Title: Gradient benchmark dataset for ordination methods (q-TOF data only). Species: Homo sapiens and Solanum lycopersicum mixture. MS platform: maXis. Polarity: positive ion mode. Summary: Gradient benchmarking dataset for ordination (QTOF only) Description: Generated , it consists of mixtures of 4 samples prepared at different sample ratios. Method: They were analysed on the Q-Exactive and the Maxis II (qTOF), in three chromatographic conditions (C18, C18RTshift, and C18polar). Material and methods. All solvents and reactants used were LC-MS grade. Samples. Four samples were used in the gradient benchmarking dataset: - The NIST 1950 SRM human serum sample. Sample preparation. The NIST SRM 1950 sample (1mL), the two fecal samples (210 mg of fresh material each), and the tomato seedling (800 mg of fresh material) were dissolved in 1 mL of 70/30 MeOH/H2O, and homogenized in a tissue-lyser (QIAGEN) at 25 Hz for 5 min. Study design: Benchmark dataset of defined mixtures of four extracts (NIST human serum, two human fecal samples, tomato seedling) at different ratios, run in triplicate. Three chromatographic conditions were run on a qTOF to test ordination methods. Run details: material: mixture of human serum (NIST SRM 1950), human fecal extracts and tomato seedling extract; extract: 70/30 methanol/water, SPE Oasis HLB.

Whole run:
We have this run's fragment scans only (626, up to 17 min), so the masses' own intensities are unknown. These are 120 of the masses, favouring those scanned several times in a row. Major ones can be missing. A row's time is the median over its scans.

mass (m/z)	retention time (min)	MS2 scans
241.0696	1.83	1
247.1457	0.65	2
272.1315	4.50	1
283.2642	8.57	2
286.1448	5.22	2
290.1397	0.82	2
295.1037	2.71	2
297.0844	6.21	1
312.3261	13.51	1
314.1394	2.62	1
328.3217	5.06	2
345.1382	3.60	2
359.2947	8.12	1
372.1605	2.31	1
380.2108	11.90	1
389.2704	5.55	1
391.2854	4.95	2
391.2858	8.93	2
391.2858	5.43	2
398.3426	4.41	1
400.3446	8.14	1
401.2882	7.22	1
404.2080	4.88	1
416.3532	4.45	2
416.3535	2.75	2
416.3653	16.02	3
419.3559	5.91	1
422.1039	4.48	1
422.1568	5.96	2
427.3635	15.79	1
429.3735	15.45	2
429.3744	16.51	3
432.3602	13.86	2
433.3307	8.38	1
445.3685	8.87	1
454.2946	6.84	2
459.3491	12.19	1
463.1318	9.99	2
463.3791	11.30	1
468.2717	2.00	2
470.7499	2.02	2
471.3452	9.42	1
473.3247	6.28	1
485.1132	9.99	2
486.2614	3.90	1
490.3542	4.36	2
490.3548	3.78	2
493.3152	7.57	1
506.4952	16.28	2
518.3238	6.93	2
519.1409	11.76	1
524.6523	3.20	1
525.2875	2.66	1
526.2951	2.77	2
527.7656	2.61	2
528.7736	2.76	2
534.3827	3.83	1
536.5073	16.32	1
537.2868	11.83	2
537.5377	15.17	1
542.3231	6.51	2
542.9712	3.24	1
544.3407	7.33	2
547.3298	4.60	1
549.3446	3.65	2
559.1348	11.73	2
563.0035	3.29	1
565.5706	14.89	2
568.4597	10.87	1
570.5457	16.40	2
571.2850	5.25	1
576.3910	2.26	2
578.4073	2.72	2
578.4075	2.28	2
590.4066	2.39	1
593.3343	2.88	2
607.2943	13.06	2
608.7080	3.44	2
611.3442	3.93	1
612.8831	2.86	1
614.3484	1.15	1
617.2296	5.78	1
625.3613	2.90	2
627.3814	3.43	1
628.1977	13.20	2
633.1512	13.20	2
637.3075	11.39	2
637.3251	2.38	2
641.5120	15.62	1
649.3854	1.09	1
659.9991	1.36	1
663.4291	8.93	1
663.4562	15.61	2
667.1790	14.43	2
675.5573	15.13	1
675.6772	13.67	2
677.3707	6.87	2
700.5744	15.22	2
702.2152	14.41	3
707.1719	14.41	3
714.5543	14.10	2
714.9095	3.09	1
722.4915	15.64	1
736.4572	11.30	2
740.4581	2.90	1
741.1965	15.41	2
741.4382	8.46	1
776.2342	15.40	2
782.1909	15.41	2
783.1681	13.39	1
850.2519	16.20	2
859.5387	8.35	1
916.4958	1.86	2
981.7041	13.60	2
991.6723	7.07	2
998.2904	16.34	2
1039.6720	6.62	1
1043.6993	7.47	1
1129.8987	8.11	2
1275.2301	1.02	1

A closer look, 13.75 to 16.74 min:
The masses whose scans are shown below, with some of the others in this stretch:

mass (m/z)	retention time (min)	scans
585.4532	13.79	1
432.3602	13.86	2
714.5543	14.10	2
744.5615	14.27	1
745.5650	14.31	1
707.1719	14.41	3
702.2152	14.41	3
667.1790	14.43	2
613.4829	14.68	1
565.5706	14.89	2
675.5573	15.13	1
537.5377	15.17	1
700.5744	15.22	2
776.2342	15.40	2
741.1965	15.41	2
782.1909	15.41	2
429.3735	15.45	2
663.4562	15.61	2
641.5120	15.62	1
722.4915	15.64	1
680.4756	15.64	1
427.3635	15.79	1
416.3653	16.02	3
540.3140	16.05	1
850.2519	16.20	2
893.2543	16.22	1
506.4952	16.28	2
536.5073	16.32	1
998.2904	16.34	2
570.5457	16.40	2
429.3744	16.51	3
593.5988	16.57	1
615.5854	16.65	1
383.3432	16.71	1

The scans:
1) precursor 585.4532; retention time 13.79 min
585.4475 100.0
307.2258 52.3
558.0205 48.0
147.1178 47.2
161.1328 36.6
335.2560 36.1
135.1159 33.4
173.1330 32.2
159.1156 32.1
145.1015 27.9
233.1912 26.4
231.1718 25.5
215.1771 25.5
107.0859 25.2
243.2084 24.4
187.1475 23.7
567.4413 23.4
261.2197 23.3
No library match. Formula: undetermined. Precursor loses H2O to 567.4413. Small ions: 173.1330 C13H17+, 161.1328 C12H17+, 147.1178 C11H15+, 145.1015 C11H13+, 107.0859 C8H11+.

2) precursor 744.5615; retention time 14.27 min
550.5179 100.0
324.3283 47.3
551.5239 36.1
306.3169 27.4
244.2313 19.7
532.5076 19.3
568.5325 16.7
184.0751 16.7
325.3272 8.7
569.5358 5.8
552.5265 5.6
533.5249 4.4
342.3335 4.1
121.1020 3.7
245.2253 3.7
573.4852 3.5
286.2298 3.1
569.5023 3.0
C41H78NO10+; most likely C41H77NO10 as [M+H]+. No structure assigned. Likely class: Sphingolipids.
Peak assignments:
  568.5325 C35H70NO4+
  550.5179 C35H68NO3+
  532.5076 C35H66NO2+
  324.3283 C21H42NO+
  306.3169 C21H40N+
  184.0751 C12H10NO+
Candidates for C41H77NO10 [M+H]+, with the chance of each:
  CCCCCCCCCCCCC(O)C(=O)NC(COC1OC(C(=O)O)C(O)C(O)C1O)C(O)CCCCCCCCCC1CC1CCCCCC (49%)
  not listed (51%)

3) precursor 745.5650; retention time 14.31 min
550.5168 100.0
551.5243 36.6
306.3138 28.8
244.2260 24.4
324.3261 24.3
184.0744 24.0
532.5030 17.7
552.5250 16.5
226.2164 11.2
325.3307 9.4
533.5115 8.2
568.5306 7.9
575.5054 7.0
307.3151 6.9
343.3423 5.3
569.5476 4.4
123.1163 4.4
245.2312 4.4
C41H78NO10+; most likely C41H77NO10 as [M+H]+. No structure assigned. The selected precursor is its M+1 isotope peak.

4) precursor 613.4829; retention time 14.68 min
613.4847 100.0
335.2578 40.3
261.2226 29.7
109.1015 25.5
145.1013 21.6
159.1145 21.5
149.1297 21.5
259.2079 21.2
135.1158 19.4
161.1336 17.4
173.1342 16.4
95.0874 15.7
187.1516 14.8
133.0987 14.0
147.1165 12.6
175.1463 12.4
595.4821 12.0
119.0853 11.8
C39H65O5+; most likely C39H64O5 as [M+H]+. No structure assigned.

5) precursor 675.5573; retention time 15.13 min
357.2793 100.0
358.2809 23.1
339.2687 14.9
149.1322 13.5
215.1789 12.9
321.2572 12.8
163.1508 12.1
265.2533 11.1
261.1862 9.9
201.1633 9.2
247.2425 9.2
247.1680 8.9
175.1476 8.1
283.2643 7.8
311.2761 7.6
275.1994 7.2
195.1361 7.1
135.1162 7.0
Composition C42H75O6+; not identified further.
Peak assignments:
  357.2793 C24H37O2+
  339.2687 C24H35O+
  321.2572 C24H33+
  311.2761 C23H35+
  283.2643 C18H35O2+
  275.1994 C18H27O2+
  265.2533 C18H33O+
  261.1862 C17H25O2+
  247.2425 C18H31+
  247.1680 C16H23O2+
  215.1789 C16H23+
  201.1633 C15H21+
  175.1476 C13H19+
  149.1322 C11H17+
  135.1162 C10H15+

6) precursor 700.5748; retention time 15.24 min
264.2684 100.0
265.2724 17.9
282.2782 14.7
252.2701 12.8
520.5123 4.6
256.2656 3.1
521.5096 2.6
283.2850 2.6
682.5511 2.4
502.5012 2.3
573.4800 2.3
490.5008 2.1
hexosylceramide; HexCer 18:1;O2/16:0; C40H77NO8; [M+H]+. Double-bond positions are not determined.
Peak assignments:
  520.5123 C34H66NO2+
  282.2782 C18H36NO+
  264.2684 C18H34N+
  252.2701 C17H34N+

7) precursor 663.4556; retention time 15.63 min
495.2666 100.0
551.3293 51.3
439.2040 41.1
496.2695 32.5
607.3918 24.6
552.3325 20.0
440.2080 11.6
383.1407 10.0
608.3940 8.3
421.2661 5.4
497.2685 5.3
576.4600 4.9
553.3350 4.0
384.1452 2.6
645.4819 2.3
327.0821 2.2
Putatively Tris(2,4-di-tert-butylphenyl)phosphate (C42H63O4P, [M+H]+): CC(C)(C)c1ccc(OP(=O)(Oc2ccc(C(C)(C)C)cc2C(C)(C)C)Oc2ccc(C(C)(C)C)cc2C(C)(C)C)c(C(C)(C)C)c1 A positional isomer or stereoisomer could give the same spectrum.
Peak assignments:
  607.3918 C38H56O4P+
  551.3293 C34H48O4P+
  495.2666 C30H40O4P+
  439.2040 C26H32O4P+
  383.1407 C22H24O4P+

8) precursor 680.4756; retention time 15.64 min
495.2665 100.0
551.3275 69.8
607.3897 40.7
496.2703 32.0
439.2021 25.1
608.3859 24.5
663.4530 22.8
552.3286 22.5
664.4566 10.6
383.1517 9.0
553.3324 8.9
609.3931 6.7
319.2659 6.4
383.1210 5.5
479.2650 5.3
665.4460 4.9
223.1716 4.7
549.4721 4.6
Best ion formula, uncertain: C42H67NO4P+.
Peak assignments:
  663.4530 C42H64O4P+
  608.3859 C37H55NO4P+
  607.3897 C38H56O4P+
  551.3275 C34H48O4P+
  495.2665 C30H40O4P+
  439.2021 C26H32O4P+

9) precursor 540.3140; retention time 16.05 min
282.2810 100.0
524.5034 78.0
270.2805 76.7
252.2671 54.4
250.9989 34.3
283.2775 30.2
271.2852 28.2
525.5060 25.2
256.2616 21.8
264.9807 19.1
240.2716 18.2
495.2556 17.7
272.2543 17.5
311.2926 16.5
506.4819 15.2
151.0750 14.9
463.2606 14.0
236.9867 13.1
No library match. Formula: undetermined. Precursor loses C2H7N to 495.2556.

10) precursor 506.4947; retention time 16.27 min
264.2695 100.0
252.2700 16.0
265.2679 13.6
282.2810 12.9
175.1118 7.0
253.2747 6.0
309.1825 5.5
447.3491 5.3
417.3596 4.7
ceramide; Cer 18:1;O2/15:0; C33H65NO3; [M+H-H2O]+. Double-bond positions are not determined.
Peak assignments:
  282.2810 C18H36NO+
  264.2695 C18H34N+
  252.2700 C17H34N+
  175.1118 C12H15O+

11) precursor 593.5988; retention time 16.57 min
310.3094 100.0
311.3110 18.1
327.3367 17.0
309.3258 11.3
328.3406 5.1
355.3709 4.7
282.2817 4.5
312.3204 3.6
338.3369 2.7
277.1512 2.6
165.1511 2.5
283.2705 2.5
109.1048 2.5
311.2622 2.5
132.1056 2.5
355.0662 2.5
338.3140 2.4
Likely CCCCCCCCCCCCCCCCCC(=O)NCCNC(=O)CCCCCCCCCCCCCCCCC or a close isomer (C38H76N2O2, [M+H]+). Likely class: Fatty Acyls.
Peak assignments:
  355.3709 C22H47N2O+
  327.3367 C20H43N2O+
  310.3094 C20H40NO+
  309.3258 C20H41N2+
  282.2817 C18H36NO+

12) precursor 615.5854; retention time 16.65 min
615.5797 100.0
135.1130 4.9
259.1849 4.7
Elutes with scan 11, and together they fit one molecule, C38H76N2O2, as [M+H]+ there and [M+Na]+ here. [M+Na]+ of C38H76N2O2; a weak lead is CCCCCCCCCCCCCCCCCC(=O)NCCNC(=O)CCCCCCCCCCCCCCCCC or something close to it. This ion alone may not settle the call.
Peak assignments:
  615.5797 C38H76N2NaO2+ (precursor)
  135.1130 C5H15N2O2+

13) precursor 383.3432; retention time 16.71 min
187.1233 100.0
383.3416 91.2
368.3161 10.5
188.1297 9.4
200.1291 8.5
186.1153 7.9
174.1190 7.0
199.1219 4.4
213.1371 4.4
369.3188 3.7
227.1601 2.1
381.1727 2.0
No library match. Formula candidates: C26H43N2+ 0.36.

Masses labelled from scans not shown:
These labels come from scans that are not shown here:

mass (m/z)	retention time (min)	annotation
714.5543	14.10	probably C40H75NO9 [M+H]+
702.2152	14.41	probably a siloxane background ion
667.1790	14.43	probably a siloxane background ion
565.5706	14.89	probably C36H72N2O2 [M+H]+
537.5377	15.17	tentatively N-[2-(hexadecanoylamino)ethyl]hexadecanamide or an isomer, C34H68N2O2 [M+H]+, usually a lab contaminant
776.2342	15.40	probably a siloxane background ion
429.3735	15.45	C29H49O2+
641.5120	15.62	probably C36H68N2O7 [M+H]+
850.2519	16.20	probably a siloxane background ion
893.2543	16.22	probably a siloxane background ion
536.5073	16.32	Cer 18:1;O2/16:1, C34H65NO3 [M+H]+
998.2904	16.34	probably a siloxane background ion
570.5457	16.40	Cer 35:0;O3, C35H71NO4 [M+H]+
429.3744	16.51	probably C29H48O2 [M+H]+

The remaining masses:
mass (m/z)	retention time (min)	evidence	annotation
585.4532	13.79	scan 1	unassigned
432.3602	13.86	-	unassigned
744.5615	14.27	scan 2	probably C41H77NO10 [M+H]+
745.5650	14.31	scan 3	perhaps an isotope peak of C41H78NO10+
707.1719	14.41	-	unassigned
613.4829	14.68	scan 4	probably C39H64O5 [M+H]+
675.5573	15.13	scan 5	C42H75O6+
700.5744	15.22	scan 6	HexCer 18:1;O2/16:0, C40H77NO8 [M+H]+
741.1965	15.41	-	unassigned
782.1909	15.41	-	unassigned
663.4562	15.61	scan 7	putatively Tris(2,4-di-tert-butylphenyl)phosphate, C42H63O4P [M+H]+, usually a lab contaminant
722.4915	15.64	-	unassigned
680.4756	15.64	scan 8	tentatively C42H67NO4P+
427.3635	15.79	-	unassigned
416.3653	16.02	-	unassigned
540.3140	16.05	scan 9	unassigned
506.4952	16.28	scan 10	Cer 18:1;O2/15:0, C33H65NO3 [M+H-H2O]+
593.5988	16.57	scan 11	likely CCCCCCCCCCCCCCCCCC(=O)NCCNC(=O)CCCCCCCCCCCCCCCCC or an isomer, C38H76N2O2 [M+H]+, usually a lab contaminant
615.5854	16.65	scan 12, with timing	probably [M+Na]+ of the molecule that gives 593.5988 (C38H76N2O2), usually a lab contaminant
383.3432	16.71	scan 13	unassigned

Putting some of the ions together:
- At 16.57 min, 2 masses probably come from one molecule, likely CCCCCCCCCCCCCCCCCC(=O)NCCNC(=O)CCCCCCCCCCCCCCCCC or an isomer (C38H76N2O2), usually a lab contaminant: 593.5988 [M+H]+ and 615.5854 [M+Na]+.